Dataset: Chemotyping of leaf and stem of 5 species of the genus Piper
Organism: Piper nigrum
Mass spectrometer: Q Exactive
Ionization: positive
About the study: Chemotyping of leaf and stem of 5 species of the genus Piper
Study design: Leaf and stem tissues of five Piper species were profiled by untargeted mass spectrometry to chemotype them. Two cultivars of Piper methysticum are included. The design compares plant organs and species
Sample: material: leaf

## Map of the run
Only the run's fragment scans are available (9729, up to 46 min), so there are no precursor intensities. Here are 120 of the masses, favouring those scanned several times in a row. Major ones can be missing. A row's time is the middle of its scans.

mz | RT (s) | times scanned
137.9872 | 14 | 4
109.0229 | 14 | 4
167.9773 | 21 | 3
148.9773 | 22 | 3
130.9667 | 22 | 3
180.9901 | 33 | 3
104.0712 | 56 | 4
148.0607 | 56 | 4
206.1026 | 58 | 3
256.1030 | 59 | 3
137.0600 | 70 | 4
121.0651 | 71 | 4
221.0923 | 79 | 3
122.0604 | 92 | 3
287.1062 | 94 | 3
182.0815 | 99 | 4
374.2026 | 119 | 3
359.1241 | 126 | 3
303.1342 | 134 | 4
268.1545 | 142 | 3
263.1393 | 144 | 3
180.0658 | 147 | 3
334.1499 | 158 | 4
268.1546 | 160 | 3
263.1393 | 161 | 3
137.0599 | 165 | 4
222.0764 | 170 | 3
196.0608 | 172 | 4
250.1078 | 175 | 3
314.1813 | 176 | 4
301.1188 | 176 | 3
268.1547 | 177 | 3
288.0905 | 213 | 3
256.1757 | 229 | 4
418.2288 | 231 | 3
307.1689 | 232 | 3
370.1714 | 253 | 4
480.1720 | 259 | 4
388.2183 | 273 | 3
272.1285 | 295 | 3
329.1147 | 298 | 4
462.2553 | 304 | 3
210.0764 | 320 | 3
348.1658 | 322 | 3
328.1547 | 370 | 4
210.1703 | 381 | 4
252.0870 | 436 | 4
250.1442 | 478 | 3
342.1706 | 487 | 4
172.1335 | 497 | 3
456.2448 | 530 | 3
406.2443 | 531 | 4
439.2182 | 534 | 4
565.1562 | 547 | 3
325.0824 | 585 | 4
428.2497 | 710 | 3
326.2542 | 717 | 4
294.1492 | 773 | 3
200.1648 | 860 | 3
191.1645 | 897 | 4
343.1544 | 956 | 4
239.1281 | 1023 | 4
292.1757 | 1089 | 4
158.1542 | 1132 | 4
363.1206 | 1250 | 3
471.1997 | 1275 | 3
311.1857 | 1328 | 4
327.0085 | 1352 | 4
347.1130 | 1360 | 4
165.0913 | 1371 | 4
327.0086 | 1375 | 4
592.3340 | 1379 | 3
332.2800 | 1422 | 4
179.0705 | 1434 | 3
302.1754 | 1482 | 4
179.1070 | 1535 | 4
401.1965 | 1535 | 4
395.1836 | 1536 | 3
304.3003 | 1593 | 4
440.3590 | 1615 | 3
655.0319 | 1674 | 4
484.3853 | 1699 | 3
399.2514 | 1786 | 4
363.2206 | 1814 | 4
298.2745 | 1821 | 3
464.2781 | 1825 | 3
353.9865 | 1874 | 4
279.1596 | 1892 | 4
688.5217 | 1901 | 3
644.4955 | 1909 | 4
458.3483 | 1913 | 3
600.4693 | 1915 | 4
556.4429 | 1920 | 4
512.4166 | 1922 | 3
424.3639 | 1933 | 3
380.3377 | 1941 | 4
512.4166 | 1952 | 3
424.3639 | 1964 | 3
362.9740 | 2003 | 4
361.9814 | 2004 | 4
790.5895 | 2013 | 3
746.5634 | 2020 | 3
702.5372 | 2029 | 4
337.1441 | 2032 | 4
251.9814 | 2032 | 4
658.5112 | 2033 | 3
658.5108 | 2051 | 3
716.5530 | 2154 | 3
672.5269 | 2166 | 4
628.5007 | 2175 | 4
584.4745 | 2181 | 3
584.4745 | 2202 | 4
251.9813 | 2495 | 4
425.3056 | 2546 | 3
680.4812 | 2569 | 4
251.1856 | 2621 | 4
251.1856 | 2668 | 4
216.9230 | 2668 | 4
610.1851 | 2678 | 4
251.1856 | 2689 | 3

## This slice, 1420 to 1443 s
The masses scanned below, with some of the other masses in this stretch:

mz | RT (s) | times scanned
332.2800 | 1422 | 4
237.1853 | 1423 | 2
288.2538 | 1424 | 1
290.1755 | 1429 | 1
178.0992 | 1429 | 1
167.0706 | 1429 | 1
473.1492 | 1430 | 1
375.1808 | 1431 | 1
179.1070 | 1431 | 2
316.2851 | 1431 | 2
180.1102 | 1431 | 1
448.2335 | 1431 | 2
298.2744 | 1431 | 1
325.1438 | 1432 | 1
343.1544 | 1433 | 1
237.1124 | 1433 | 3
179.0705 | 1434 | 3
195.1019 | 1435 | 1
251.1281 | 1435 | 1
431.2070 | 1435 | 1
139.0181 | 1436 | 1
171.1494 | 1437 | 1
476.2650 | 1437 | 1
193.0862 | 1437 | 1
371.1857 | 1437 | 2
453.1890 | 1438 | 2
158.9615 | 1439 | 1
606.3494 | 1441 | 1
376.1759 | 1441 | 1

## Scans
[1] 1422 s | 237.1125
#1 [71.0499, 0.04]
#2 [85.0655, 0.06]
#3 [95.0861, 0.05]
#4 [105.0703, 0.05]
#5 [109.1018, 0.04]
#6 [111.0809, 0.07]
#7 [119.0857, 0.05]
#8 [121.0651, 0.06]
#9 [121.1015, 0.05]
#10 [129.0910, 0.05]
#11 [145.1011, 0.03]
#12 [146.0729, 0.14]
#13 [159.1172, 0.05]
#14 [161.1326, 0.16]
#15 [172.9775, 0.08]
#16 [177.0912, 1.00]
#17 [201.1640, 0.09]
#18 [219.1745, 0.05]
Tentatively 3,4-dimethoxycinnamyl acetate, COc1ccc(C=CCOC(C)=O)cc1OC (C13H16O4, [M+H]+). (p = 0.63).
Candidates for C13H16O4 [M+H]+, with the chance of each: 3,4-dimethoxycinnamyl acetate, COc1ccc(C=CCOC(C)=O)cc1OC: 0.63; [(E)-3-(2,5-dimethoxyphenyl)prop-2-enyl] acetate, COc1ccc(OC)c(C=CCOC(C)=O)c1: 0.06; [(E)-3-(2,4-dimethoxyphenyl)prop-2-enyl] acetate, COc1ccc(C=CCOC(C)=O)c(OC)c1: 0.05; not listed: 0.26
Peaks: 85.0655 C5H9O+; 95.0861 C7H11+; 105.0703 C8H9+; 109.1018 C8H13+; 111.0809 C7H11O+; 119.0857 C9H11+; 121.0651 C8H9O+; 121.1015 C9H13+; 129.0910 C7H13O2+; 146.0729 C10H10O+•; 159.1172 C12H15+ loss of CH2O4; 177.0912 C11H13O2+ loss of C2H4O2

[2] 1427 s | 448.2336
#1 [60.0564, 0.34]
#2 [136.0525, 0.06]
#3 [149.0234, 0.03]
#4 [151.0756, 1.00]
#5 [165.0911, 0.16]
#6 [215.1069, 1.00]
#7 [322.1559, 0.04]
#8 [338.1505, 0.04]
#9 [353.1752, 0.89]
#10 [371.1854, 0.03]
C24H34NO7+; most likely C24H30O7 as [M+NH4]+. No structure assigned. (p = 0.97).
Peaks: 151.0756 C9H11O2+; 165.0911 C10H13O2+; 215.1069 C14H15O2+; 353.1752 C22H25O4+

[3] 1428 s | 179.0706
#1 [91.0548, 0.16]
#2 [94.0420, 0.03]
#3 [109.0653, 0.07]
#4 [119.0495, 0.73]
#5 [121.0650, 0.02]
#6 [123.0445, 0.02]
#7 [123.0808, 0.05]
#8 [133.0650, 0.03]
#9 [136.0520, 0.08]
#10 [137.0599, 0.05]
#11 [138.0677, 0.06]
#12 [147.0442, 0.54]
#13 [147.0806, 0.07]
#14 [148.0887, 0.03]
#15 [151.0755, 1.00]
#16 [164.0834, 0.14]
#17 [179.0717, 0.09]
The ion is C10H11O3+. (p = 1.00).
Peaks: 91.0548 C7H7+ loss of C3H4O3; 109.0653 C7H9O+ loss of C3H2O2; 119.0495 C8H7O+ loss of C2H4O2; 123.0808 C8H11O+ loss of C2O2; 137.0599 C8H9O2+ loss of C2H2O; 147.0442 C9H7O2+ loss of CH4O; 151.0755 C9H11O2+ loss of CO; 179.0717 C10H11O3+ (precursor)

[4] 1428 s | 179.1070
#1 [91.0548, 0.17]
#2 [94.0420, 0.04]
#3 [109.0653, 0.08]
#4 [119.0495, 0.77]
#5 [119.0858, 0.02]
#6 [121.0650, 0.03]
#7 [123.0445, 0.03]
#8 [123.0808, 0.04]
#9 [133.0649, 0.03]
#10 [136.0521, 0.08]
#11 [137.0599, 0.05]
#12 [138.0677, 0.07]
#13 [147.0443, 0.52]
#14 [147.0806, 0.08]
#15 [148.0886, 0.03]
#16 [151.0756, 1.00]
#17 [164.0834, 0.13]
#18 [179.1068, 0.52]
The ion is C11H15O2+. (p = 1.00). Class: Benzene and substituted derivatives.
Candidates, with the chance of each: Methyl isoeugenol, CC=Cc1ccc(OC)c(OC)c1 as [M+H]+: 0.26; 1-(3,4-dimethoxyphenyl)propan-2-ol, COc1ccc(CC(C)O)cc1OC as [M+H-H2O]+: 0.15; not listed: 0.59
Peaks: 91.0548 C7H7+ loss of C4H8O2; 109.0653 C7H9O+ loss of C4H6O; 119.0495 C8H7O+ loss of C3H8O; 123.0808 C8H11O+ loss of C3H4O; 137.0599 C8H9O2+ loss of C3H6; 147.0806 C10H11O+ loss of CH4O; 151.0756 C9H11O2+ loss of C2H4; 164.0834 C10H12O2+•; 179.1068 C11H15O2+ (precursor)

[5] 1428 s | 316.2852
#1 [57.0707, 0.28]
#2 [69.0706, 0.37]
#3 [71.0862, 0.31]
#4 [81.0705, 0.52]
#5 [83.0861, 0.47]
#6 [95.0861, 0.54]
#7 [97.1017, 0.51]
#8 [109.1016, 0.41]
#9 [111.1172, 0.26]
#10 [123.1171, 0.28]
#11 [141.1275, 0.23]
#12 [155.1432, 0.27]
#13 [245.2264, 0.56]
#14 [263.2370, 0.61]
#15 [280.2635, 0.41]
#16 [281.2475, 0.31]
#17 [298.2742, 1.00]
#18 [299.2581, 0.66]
The ion is C18H38NO3+. (p = 1.00).
Peaks: 57.0707 C4H9+; 69.0706 C5H9+; 71.0862 C5H11+; 81.0705 C6H9+; 83.0861 C6H11+; 95.0861 C7H11+; 97.1017 C7H13+; 109.1016 C8H13+; 111.1172 C8H15+; 123.1171 C9H15+; 141.1275 C9H17O+; 155.1432 C10H19O+; 245.2264 C18H29+; 263.2370 C18H31O+ loss of 2 H2O + NH3; 280.2635 C18H34NO+ loss of 2 H2O; 281.2475 C18H33O2+ loss of H2O + NH3; 298.2742 C18H36NO2+ loss of H2O; 299.2581 C18H35O3+ loss of NH3

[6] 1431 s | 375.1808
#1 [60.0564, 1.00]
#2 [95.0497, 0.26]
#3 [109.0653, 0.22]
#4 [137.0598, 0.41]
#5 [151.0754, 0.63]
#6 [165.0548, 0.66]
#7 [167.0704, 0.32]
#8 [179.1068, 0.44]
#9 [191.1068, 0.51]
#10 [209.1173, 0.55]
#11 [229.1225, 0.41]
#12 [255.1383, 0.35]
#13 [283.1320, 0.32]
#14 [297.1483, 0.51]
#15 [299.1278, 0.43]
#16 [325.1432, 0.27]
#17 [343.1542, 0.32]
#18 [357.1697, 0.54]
The ion is C21H27O6+. (p = 1.00).
Peaks: 95.0497 C6H7O+; 109.0653 C7H9O+; 137.0598 C8H9O2+; 151.0754 C9H11O2+; 165.0548 C9H9O3+; 167.0704 C9H11O3+; 179.1068 C11H15O2+; 191.1068 C12H15O2+; 209.1173 C12H17O3+; 229.1225 C15H17O2+; 255.1383 C17H19O2+; 297.1483 C19H21O3+ loss of C2H6O3; 299.1278 C18H19O4+ loss of C3H8O2; 325.1432 C20H21O4+; 343.1542 C20H23O5+ loss of CH4O; 357.1697 C21H25O5+ loss of H2O

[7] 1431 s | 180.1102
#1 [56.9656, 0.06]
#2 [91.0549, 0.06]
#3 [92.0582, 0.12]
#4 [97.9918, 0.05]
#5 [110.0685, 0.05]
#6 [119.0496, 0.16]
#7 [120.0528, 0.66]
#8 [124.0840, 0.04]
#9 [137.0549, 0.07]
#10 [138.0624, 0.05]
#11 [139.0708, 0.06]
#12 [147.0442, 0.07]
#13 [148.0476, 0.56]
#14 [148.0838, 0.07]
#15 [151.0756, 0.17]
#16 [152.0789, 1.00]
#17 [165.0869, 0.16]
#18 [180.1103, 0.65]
The ion is C11H15O2+. The selected precursor is its M+1 isotope peak.

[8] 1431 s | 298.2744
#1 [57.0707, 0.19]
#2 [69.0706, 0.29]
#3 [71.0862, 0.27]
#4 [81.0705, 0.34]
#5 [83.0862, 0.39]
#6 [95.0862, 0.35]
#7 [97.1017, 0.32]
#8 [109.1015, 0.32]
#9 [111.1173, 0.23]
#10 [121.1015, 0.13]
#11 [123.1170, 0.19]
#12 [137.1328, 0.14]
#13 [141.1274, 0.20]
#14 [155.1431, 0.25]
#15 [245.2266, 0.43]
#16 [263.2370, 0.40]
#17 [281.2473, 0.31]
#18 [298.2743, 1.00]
The ion is C18H36NO2+. (p = 1.00).
Peaks: 57.0707 C4H9+; 69.0706 C5H9+; 71.0862 C5H11+; 81.0705 C6H9+; 83.0862 C6H11+; 95.0862 C7H11+; 97.1017 C7H13+; 109.1015 C8H13+; 111.1173 C8H15+; 121.1015 C9H13+; 123.1170 C9H15+; 137.1328 C10H17+; 141.1274 C9H17O+; 155.1431 C10H19O+; 245.2266 C18H29+ loss of 2 H2O + NH3; 263.2370 C18H31O+ loss of H2O + NH3; 281.2473 C18H33O2+ loss of NH3; 298.2743 C18H36NO2+ (precursor)

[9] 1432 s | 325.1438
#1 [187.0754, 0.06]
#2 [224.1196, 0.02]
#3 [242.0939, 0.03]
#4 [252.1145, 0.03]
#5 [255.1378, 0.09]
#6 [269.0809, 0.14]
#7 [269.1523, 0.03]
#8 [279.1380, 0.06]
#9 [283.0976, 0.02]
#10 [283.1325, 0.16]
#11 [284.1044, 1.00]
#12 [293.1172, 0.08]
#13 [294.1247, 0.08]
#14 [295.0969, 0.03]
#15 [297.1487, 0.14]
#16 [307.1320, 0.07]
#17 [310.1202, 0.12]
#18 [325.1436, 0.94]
The ion is C20H21O4+. (p = 1.00).
Peaks: 187.0754 C12H11O2+; 255.1378 C17H19O2+ loss of C3H2O2; 269.0809 C16H13O4+ loss of C4H8; 279.1380 C19H19O2+ loss of CH2O2; 283.1325 C18H19O3+ loss of C2H2O; 284.1044 C17H16O4+•; 293.1172 C19H17O3+ loss of CH4O; 297.1487 C19H21O3+ loss of CO; 310.1202 C19H18O4+•; 325.1436 C20H21O4+ (precursor)

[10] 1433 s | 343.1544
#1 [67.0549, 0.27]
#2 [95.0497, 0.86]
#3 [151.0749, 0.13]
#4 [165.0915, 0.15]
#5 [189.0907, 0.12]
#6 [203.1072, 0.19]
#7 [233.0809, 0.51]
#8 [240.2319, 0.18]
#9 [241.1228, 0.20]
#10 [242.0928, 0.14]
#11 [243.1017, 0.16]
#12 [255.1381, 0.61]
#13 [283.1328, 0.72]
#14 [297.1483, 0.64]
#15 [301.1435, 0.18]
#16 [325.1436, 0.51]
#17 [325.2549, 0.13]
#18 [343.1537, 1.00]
The ion is C20H23O5+. (p = 0.99).
Peaks: 67.0549 C5H7+; 95.0497 C6H7O+; 151.0749 C9H11O2+; 165.0915 C10H13O2+; 189.0907 C12H13O2+; 203.1072 C13H15O2+; 233.0809 C13H13O4+; 241.1228 C16H17O2+; 243.1017 C15H15O3+; 255.1381 C17H19O2+ loss of C3H4O3; 283.1328 C18H19O3+ loss of C2H4O2; 297.1483 C19H21O3+ loss of CH2O2; 301.1435 C18H21O4+ loss of C2H2O; 325.1436 C20H21O4+ loss of H2O; 343.1537 C20H23O5+ (precursor)

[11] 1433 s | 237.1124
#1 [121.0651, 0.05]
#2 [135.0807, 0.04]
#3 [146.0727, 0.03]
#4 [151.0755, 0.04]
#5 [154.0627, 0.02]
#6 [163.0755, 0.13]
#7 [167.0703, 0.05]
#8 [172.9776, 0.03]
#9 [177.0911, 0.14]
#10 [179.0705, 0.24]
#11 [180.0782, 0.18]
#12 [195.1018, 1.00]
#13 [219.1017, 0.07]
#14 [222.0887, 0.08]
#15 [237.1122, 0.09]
The ion is C13H17O4+. (p = 1.00).
Peaks: 121.0651 C8H9O+; 135.0807 C9H11O+; 163.0755 C10H11O2+ loss of C3H6O2; 167.0703 C9H11O3+ loss of C4H6O; 177.0911 C11H13O2+ loss of C2H4O2; 179.0705 C10H11O3+ loss of C3H6O; 180.0782 C10H12O3+•; 195.1018 C11H15O3+ loss of C2H2O; 219.1017 C13H15O3+ loss of H2O; 237.1122 C13H17O4+ (precursor)

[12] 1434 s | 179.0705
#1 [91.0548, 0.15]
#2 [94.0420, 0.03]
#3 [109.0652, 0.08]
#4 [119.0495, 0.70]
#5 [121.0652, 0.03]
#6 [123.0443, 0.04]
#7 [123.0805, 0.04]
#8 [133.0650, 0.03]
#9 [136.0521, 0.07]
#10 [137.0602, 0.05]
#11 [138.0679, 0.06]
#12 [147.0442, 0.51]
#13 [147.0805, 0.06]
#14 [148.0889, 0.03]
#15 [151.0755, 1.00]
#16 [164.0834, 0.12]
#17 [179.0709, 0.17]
The ion is C10H11O3+. (p = 1.00).
Peaks: 91.0548 C7H7+ loss of C3H4O3; 109.0652 C7H9O+ loss of C3H2O2; 119.0495 C8H7O+ loss of C2H4O2; 123.0443 C7H7O2+ loss of C3H4O; 137.0602 C8H9O2+ loss of C2H2O; 147.0442 C9H7O2+ loss of CH4O; 151.0755 C9H11O2+ loss of CO; 179.0709 C10H11O3+ (precursor)

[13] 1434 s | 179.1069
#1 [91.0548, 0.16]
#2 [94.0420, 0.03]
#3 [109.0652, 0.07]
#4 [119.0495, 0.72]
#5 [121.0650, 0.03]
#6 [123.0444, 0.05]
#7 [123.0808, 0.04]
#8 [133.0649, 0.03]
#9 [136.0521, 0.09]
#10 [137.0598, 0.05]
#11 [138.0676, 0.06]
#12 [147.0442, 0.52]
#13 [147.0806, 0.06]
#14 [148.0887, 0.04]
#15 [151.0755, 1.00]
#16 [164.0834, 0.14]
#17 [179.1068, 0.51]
The ion is C11H15O2+. (p = 1.00). Class: Benzene and substituted derivatives.
Candidates, with the chance of each: Methyl isoeugenol, CC=Cc1ccc(OC)c(OC)c1 as [M+H]+: 0.26; 1-(3,4-dimethoxyphenyl)propan-2-ol, COc1ccc(CC(C)O)cc1OC as [M+H-H2O]+: 0.15; not listed: 0.59
Peaks: 91.0548 C7H7+ loss of C4H8O2; 109.0652 C7H9O+ loss of C4H6O; 119.0495 C8H7O+ loss of C3H8O; 123.0444 C7H7O2+ loss of C4H8; 123.0808 C8H11O+ loss of C3H4O; 137.0598 C8H9O2+ loss of C3H6; 147.0806 C10H11O+ loss of CH4O; 151.0755 C9H11O2+ loss of C2H4; 164.0834 C10H12O2+•; 179.1068 C11H15O2+ (precursor)

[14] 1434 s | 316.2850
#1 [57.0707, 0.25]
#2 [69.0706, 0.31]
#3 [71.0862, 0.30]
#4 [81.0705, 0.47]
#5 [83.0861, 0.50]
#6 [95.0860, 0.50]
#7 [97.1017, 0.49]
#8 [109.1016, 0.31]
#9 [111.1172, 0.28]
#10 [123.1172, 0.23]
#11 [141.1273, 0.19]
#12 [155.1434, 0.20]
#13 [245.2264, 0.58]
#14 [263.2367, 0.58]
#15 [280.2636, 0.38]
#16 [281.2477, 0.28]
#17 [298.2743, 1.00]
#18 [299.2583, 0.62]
The ion is C18H38NO3+. (p = 1.00).
Peaks: 57.0707 C4H9+; 69.0706 C5H9+; 71.0862 C5H11+; 81.0705 C6H9+; 83.0861 C6H11+; 95.0860 C7H11+; 97.1017 C7H13+; 109.1016 C8H13+; 111.1172 C8H15+; 123.1172 C9H15+; 141.1273 C9H17O+; 155.1434 C10H19O+; 245.2264 C18H29+; 263.2367 C18H31O+ loss of 2 H2O + NH3; 280.2636 C18H34NO+ loss of 2 H2O; 281.2477 C18H33O2+ loss of H2O + NH3; 298.2743 C18H36NO2+ loss of H2O; 299.2583 C18H35O3+ loss of NH3

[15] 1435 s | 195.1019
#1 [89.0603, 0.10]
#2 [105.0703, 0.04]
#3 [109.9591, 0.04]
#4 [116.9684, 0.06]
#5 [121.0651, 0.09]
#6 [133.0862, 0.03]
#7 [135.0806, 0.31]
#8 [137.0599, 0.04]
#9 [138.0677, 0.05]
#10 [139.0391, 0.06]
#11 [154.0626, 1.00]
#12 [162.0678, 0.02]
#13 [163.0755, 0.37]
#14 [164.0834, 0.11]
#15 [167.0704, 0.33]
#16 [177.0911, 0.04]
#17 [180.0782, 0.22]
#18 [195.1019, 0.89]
C11H14O3, [M+H]+: 4-Allyl-2,6-dimethoxyphenol or an isomer (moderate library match). C=CCc1cc(OC)c(O)c(OC)c1. (Benzenoids > Phenols).
Peaks: 105.0703 C8H9+ loss of C3H6O3; 121.0651 C8H9O+ loss of C3H6O2; 135.0806 C9H11O+ loss of C2H4O2; 139.0391 C7H7O3+ loss of C4H8; 154.0626 C8H10O3+•; 163.0755 C10H11O2+ loss of CH4O; 167.0704 C9H11O3+ loss of C2H4; 180.0782 C10H12O3+•; 195.1019 C11H15O3+ (precursor)

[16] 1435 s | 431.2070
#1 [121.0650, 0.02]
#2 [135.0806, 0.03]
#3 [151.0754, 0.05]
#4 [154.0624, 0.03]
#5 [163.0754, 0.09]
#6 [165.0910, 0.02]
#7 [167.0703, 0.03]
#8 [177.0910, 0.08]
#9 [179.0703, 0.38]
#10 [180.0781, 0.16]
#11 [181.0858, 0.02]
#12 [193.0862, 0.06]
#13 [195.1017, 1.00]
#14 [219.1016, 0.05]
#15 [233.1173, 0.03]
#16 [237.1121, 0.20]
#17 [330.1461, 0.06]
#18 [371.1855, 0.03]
Elutes with scan 2, and the two masses fit one molecule, C24H30O7, as [M+NH4]+ there and [M+H]+ here. So this ion is probably C24H31O7+.
Peaks: 151.0754 C9H11O2+; 163.0754 C10H11O2+; 177.0910 C11H13O2+; 179.0703 C10H11O3+; 180.0781 C10H12O3+•; 193.0862 C11H13O3+; 195.1017 C11H15O3+; 219.1016 C13H15O3+; 237.1121 C13H17O4+

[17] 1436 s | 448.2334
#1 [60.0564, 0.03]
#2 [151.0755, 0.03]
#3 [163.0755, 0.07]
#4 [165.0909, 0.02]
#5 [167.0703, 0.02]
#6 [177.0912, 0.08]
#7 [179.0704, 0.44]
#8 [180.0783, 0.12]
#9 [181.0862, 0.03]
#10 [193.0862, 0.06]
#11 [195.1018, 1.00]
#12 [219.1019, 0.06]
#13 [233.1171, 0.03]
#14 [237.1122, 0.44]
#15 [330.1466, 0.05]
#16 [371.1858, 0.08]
C24H34NO7+; most likely C24H30O7 as [M+NH4]+. No structure assigned. (p = 0.98).
Candidates for C24H30O7 [M+NH4]+, with the chance of each: Piperkadsin b, C=CCC1(C(C)C(OC(C)=O)c2ccc(OC)c(OC)c2)C=C(OC)C(OC)=CC1=O: 0.09; C=CCc1cc(OC)c(OC)cc1OC(C)C(OC(C)=O)c1ccc(OC)c(OC)c1: 0.04; not listed: 0.87
Peaks: 163.0755 C10H11O2+; 177.0912 C11H13O2+; 179.0704 C10H11O3+; 180.0783 C10H12O3+•; 193.0862 C11H13O3+; 195.1018 C11H15O3+; 219.1019 C13H15O3+; 237.1122 C13H17O4+; 371.1858 C22H27O5+ loss of C2H7NO2

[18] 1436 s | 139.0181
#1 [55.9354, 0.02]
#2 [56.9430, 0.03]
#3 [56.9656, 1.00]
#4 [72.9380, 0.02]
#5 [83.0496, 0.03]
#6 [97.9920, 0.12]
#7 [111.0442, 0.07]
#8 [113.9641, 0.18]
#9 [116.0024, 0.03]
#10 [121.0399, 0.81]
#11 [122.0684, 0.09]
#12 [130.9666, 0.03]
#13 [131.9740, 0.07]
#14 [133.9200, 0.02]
Likely calcium adduct ion: CaC4H7N2O+. (p = 0.92)

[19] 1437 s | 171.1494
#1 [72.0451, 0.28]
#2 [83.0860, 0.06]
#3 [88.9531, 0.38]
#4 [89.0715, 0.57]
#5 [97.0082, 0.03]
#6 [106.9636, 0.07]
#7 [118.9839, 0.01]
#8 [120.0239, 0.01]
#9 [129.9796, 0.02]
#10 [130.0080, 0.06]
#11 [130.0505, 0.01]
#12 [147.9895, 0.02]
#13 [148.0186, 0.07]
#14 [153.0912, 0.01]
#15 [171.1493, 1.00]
Tentatively 3-Cyclohexyl-1,1-dimethylurea, CN(C)C(=O)NC1CCCCC1 (C9H18N2O, [M+H]+). (p = 0.52).
Candidates for C9H18N2O [M+H]+, with the chance of each: 3-Cyclohexyl-1,1-dimethylurea, CN(C)C(=O)NC1CCCCC1: 0.52; not listed: 0.48
Peaks: 72.0451 C3H6NO+ loss of C6H13N; 83.0860 C6H11+ loss of C3H8N2O; 89.0715 C3H9N2O+ loss of C6H10; 171.1493 C9H19N2O+ (precursor)

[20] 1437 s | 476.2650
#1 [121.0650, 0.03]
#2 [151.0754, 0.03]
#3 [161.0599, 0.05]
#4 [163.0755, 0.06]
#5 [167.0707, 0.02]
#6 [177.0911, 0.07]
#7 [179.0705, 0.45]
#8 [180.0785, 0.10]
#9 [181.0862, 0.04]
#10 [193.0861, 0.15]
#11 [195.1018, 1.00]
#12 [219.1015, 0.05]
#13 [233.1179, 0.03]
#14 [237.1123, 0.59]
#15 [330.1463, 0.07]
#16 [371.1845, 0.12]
C26H38NO7+; most likely C26H34O7 as [M+NH4]+. No structure assigned. (p = 0.91).
Peaks: 161.0599 C10H9O2+; 163.0755 C10H11O2+; 177.0911 C11H13O2+; 179.0705 C10H11O3+; 180.0785 C10H12O3+•; 193.0861 C11H13O3+; 195.1018 C11H15O3+; 219.1015 C13H15O3+; 237.1123 C13H17O4+

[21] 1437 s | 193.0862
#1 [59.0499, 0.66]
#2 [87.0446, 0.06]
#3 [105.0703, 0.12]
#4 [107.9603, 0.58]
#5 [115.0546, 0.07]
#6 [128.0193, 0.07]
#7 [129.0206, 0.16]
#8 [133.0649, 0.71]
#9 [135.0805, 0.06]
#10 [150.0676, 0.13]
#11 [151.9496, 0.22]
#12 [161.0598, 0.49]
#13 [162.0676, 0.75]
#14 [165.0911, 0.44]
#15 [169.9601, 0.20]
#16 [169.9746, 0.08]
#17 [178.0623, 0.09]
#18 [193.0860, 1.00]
The ion is C11H13O3+. (p = 1.00).
Peaks: 59.0499 C3H7O+; 87.0446 C4H7O2+; 105.0703 C8H9+ loss of C3H4O3; 115.0546 C9H7+ loss of C2H6O3; 133.0649 C9H9O+ loss of C2H4O2; 135.0805 C9H11O+ loss of C2H2O2; 150.0676 C9H10O2+•; 161.0598 C10H9O2+ loss of CH4O; 162.0676 C10H10O2+•; 165.0911 C10H13O2+ loss of CO; 178.0623 C10H10O3+•; 193.0860 C11H13O3+ (precursor)

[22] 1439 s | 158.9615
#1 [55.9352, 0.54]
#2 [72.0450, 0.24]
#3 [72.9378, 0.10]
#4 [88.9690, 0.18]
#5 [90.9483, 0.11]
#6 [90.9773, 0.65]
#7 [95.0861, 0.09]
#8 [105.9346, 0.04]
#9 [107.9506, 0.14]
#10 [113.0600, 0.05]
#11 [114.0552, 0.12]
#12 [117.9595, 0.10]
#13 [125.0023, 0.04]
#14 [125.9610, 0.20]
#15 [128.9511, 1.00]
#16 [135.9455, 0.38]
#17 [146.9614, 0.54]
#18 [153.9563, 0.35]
Reads as salt cluster ion. (p = 0.80)

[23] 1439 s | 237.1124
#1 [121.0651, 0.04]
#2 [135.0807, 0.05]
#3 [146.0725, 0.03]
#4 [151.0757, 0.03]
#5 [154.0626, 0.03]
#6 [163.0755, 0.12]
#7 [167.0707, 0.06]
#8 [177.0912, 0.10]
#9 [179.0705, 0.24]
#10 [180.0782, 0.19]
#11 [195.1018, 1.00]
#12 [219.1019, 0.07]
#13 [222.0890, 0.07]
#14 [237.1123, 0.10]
The ion is C13H17O4+. (p = 1.00).
Peaks: 121.0651 C8H9O+; 135.0807 C9H11O+; 163.0755 C10H11O2+ loss of C3H6O2; 167.0707 C9H11O3+ loss of C4H6O; 177.0912 C11H13O2+ loss of C2H4O2; 179.0705 C10H11O3+ loss of C3H6O; 180.0782 C10H12O3+•; 195.1018 C11H15O3+ loss of C2H2O; 219.1019 C13H15O3+ loss of H2O; 237.1123 C13H17O4+ (precursor)

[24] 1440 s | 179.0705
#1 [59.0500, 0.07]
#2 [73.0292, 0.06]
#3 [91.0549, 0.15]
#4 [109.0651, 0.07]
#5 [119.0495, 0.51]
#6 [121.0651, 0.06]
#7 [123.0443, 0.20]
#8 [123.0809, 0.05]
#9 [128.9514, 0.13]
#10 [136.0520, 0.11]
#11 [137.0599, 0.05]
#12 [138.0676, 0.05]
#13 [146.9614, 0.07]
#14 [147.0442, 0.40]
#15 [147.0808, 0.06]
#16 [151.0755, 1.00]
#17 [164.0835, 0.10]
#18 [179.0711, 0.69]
The ion is C10H11O3+. (p = 1.00).
Peaks: 59.0500 C3H7O+; 73.0292 C3H5O2+; 91.0549 C7H7+ loss of C3H4O3; 109.0651 C7H9O+ loss of C3H2O2; 119.0495 C8H7O+ loss of C2H4O2; 121.0651 C8H9O+ loss of C2H2O2; 123.0443 C7H7O2+ loss of C3H4O; 123.0809 C8H11O+ loss of C2O2; 136.0520 C8H8O2+•; 137.0599 C8H9O2+ loss of C2H2O; 147.0442 C9H7O2+ loss of CH4O; 151.0755 C9H11O2+ loss of CO; 179.0711 C10H11O3+ (precursor)

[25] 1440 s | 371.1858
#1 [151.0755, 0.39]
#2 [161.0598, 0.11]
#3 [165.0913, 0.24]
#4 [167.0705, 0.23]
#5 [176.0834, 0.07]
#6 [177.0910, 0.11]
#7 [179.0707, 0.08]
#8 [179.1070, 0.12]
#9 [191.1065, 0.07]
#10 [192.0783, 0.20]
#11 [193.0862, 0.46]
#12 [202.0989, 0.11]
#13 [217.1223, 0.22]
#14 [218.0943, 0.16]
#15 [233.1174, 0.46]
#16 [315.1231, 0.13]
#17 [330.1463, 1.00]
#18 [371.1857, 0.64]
The ion is C22H27O5+. (p = 1.00).
Peaks: 151.0755 C9H11O2+; 161.0598 C10H9O2+; 165.0913 C10H13O2+; 167.0705 C9H11O3+; 177.0910 C11H13O2+; 179.0707 C10H11O3+; 179.1070 C11H15O2+; 191.1065 C12H15O2+; 192.0783 C11H12O3+•; 193.0862 C11H13O3+; 202.0989 C13H14O2+•; 217.1223 C14H17O2+; 218.0943 C13H14O3+•; 233.1174 C14H17O3+; 315.1231 C18H19O5+ loss of C4H8; 330.1463 C19H22O5+•; 371.1857 C22H27O5+ (precursor)

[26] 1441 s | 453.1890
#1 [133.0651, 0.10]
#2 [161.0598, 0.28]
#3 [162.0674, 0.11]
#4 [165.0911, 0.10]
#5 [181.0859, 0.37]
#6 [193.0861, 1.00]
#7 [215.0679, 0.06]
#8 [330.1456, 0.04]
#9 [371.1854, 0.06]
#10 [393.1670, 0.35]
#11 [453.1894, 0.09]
[M+Na]+ of C24H30O7; probably C=CCc1cc(OC)c(OC(C)C(OC(C)=O)c2ccc(OC)c(OC)c2)c(OC)c1 or a near isomer. (p = 0.87).
Candidates for C24H30O7 [M+Na]+, with the chance of each: C=CCc1cc(OC)c(OC(C)C(OC(C)=O)c2ccc(OC)c(OC)c2)c(OC)c1: 0.06; C=CCc1ccc(OC)c(OC(C)C(OC(C)=O)c2ccc(OC)c(OC)c2)c1OC: 0.06; C=CCc1cc(OC)c(OC)cc1OC(C)C(OC(C)=O)c1ccc(OC)c(OC)c1: 0.05; not listed: 0.83
Peaks: 133.0651 C9H9O+; 161.0598 C10H9O2+; 162.0674 C10H10O2+•; 165.0911 C10H13O2+; 181.0859 C10H13O3+; 193.0861 C11H13O3+; 215.0679 C11H12NaO3+; 371.1854 C22H27O5+ loss of C2H3NaO2; 393.1670 C22H26NaO5+ loss of C2H4O2; 453.1894 C24H30NaO7+ (precursor)

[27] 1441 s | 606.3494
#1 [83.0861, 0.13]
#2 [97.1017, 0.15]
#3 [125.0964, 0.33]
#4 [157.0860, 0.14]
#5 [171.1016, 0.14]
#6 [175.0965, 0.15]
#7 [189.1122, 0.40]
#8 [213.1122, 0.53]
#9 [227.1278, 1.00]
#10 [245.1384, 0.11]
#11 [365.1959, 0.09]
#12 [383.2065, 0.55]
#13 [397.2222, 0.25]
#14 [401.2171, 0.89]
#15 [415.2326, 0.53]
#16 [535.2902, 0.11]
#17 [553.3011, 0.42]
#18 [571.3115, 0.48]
Best ion formula, uncertain: C29H52NO12+.
Peaks: 83.0861 C6H11+; 97.1017 C7H13+; 125.0964 C8H13O+; 157.0860 C8H13O3+; 171.1016 C9H15O3+; 175.0965 C8H15O4+; 189.1122 C9H17O4+; 213.1122 C11H17O4+; 227.1278 C12H19O4+; 245.1384 C12H21O5+; 383.2065 C20H31O7+; 397.2222 C21H33O7+; 401.2171 C20H33O8+; 415.2326 C21H35O8+; 535.2902 C29H43O9+; 553.3011 C29H45O10+ loss of 2 H2O + NH3; 571.3115 C29H47O11+ loss of H2O + NH3

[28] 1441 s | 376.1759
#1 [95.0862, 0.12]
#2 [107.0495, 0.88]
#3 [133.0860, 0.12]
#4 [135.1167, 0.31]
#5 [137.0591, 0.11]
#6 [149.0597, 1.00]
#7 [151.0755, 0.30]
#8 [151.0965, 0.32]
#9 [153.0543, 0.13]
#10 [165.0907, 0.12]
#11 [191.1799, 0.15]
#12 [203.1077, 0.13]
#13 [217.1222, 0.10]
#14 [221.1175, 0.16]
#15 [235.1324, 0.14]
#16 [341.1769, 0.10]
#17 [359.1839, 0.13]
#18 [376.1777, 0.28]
Best ion formula, uncertain: C20H26NO6+. (p = 0.80).
Peaks: 95.0862 C7H11+; 107.0495 C7H7O+; 133.0860 C6H13O3+; 135.1167 C10H15+; 137.0591 C8H9O2+; 149.0597 C9H9O2+; 151.0755 C9H11O2+; 151.0965 C6H15O4+; 153.0543 C8H9O3+; 165.0907 C10H13O2+; 191.1799 C14H23+; 203.1077 C13H15O2+; 217.1222 C14H17O2+; 221.1175 C13H17O3+; 235.1324 C14H19O3+; 376.1777 C20H26NO6+ (precursor)

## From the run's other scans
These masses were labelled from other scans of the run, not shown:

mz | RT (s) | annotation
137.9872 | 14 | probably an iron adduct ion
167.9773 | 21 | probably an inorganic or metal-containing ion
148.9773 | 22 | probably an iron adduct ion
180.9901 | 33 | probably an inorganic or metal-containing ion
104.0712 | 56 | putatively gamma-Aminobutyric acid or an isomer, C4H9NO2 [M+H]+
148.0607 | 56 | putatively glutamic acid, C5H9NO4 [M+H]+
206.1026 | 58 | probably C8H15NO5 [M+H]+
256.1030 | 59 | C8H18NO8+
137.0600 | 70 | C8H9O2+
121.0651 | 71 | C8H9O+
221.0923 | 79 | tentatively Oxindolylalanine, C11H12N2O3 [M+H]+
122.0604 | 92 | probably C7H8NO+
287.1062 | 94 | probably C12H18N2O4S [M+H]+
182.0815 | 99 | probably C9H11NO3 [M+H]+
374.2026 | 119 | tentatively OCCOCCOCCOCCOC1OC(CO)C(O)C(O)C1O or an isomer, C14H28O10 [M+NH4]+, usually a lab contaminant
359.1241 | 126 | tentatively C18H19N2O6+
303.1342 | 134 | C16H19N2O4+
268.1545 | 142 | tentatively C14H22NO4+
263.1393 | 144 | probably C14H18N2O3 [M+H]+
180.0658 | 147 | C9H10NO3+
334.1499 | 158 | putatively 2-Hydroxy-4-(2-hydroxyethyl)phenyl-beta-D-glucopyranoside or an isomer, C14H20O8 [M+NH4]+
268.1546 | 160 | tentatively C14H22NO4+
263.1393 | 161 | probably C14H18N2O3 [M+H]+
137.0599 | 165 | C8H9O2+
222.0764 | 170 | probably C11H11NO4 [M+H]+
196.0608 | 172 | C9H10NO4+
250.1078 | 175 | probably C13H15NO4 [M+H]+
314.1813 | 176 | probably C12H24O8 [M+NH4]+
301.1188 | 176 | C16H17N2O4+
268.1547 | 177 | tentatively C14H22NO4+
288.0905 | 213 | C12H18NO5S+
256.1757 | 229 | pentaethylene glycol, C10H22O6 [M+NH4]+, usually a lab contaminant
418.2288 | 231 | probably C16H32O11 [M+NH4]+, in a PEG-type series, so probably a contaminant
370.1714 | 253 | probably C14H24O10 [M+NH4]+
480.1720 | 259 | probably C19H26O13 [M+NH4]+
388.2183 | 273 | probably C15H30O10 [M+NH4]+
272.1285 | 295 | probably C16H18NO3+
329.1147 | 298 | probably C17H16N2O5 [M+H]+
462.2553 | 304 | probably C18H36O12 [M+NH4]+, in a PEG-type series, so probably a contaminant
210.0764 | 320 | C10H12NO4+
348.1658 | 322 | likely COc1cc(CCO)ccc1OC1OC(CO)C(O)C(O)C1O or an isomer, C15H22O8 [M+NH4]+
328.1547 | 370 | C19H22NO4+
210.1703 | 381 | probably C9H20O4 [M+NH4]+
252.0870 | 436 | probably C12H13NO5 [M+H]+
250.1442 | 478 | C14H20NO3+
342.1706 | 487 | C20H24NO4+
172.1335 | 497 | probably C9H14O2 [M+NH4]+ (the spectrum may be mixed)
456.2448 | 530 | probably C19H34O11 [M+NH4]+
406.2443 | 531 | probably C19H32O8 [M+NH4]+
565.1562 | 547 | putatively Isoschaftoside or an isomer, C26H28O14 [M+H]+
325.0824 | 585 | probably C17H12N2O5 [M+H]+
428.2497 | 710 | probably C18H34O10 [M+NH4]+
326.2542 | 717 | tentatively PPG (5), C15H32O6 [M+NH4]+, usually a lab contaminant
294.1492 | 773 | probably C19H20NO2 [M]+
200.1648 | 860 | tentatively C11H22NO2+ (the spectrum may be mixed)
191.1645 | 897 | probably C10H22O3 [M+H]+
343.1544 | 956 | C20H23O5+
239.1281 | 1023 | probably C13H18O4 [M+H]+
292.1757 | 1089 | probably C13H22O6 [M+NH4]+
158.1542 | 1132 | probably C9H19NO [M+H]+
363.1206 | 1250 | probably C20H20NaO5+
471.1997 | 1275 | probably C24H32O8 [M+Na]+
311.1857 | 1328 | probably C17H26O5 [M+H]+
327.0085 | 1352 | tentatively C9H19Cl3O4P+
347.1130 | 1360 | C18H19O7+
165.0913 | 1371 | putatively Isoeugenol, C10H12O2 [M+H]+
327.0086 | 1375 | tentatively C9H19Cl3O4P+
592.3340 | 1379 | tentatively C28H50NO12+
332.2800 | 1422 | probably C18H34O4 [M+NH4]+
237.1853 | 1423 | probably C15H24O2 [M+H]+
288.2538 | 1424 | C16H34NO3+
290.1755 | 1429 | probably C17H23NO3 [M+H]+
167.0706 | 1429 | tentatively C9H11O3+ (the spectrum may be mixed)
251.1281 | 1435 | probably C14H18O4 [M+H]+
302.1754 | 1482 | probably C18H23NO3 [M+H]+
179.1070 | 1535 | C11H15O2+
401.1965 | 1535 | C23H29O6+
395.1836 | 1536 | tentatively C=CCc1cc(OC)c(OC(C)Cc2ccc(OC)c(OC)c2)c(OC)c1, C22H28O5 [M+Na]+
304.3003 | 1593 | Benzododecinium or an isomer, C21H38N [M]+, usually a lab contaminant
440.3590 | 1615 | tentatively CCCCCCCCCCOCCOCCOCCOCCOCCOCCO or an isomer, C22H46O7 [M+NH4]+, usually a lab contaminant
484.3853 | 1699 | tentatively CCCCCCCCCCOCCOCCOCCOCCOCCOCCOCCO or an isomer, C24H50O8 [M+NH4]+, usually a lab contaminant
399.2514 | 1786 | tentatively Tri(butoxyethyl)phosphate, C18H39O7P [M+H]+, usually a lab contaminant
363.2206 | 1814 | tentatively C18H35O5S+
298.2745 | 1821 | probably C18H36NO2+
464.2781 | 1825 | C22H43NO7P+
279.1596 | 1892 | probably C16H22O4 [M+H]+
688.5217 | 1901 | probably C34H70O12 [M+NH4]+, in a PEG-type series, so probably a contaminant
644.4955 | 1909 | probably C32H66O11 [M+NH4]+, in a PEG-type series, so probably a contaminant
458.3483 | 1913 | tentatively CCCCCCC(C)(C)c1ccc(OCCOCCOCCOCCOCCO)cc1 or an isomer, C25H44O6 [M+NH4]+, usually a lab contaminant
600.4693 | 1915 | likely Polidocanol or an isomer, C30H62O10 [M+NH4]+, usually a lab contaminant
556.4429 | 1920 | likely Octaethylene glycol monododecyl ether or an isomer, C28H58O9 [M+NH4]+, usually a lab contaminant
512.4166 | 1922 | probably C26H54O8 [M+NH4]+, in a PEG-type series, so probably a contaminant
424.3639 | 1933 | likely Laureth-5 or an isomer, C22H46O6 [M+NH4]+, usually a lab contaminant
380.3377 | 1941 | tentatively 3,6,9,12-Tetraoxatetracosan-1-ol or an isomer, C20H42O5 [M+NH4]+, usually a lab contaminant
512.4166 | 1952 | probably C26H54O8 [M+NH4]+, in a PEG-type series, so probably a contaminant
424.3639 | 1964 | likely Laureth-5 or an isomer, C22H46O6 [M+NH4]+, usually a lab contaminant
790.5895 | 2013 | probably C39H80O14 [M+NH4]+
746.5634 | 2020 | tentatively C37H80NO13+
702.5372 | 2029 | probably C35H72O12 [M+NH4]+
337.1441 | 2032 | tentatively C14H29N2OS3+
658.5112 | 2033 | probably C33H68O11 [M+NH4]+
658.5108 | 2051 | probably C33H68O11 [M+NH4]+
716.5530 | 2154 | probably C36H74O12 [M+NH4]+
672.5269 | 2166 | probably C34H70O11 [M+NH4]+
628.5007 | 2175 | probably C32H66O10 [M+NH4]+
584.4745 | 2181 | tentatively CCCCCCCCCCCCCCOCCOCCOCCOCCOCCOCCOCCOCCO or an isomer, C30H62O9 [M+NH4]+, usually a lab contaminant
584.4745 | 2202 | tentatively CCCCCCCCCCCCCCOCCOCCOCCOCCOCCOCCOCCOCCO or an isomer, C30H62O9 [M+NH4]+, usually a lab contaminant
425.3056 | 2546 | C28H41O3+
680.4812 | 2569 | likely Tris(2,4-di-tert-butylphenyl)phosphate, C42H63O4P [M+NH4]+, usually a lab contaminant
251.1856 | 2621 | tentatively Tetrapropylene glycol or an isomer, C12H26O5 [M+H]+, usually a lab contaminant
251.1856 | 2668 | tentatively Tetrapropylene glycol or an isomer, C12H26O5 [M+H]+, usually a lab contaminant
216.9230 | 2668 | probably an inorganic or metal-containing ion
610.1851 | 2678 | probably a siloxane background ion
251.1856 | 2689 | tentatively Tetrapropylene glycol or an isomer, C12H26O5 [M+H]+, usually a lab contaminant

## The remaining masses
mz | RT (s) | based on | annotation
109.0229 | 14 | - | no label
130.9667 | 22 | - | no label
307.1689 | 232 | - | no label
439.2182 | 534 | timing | probably [M+H]+ of the molecule that gives 456.2448 (C19H34O11)
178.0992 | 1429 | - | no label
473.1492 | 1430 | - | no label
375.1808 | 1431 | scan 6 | C21H27O6+
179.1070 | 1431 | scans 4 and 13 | C11H15O2+
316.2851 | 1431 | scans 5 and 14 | C18H38NO3+
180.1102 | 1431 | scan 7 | perhaps an isotope peak of C11H15O2+
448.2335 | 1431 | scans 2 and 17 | probably C24H30O7 [M+NH4]+
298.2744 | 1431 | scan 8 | C18H36NO2+
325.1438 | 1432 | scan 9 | C20H21O4+
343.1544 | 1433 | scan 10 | C20H23O5+
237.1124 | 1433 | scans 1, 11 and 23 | tentatively 3,4-dimethoxycinnamyl acetate, C13H16O4 [M+H]+
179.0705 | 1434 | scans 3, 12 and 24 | C10H11O3+
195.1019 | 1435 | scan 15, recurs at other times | tentatively 4-Allyl-2,6-dimethoxyphenol or an isomer, C11H14O3 [M+H]+ (perhaps background, or a peak's tail)
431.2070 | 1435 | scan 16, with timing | probably [M+H]+ of the molecule that gives 448.2335 (C24H30O7)
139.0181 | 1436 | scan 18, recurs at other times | probably a calcium adduct ion (perhaps background, or a peak's tail)
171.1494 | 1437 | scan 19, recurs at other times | tentatively 3-Cyclohexyl-1,1-dimethylurea, C9H18N2O [M+H]+ (perhaps background, or a peak's tail)
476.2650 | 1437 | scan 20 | probably C26H34O7 [M+NH4]+
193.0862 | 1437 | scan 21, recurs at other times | C11H13O3+ (perhaps background, or a peak's tail)
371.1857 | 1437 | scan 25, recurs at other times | C22H27O5+ (perhaps background, or a peak's tail)
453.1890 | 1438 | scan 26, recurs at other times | likely C=CCc1cc(OC)c(OC(C)C(OC(C)=O)c2ccc(OC)c(OC)c2)c(OC)c1 or an isomer, C24H30O7 [M+Na]+ (perhaps background, or a peak's tail)
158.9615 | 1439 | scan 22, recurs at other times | probably a salt cluster ion (perhaps background, or a peak's tail)
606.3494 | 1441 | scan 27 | tentatively C29H52NO12+
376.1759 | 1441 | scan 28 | tentatively C20H26NO6+
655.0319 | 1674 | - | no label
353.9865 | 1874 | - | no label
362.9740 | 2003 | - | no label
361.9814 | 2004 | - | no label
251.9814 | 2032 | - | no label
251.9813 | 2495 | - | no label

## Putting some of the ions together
- At 530 s, 2 masses probably come from one molecule, C19H34O11: 456.2448 [M+NH4]+ and 439.2182 [M+H]+.
- At 1431 s, 2 masses probably come from one molecule, C24H30O7: 448.2335 [M+NH4]+ and 431.2070 [M+H]+.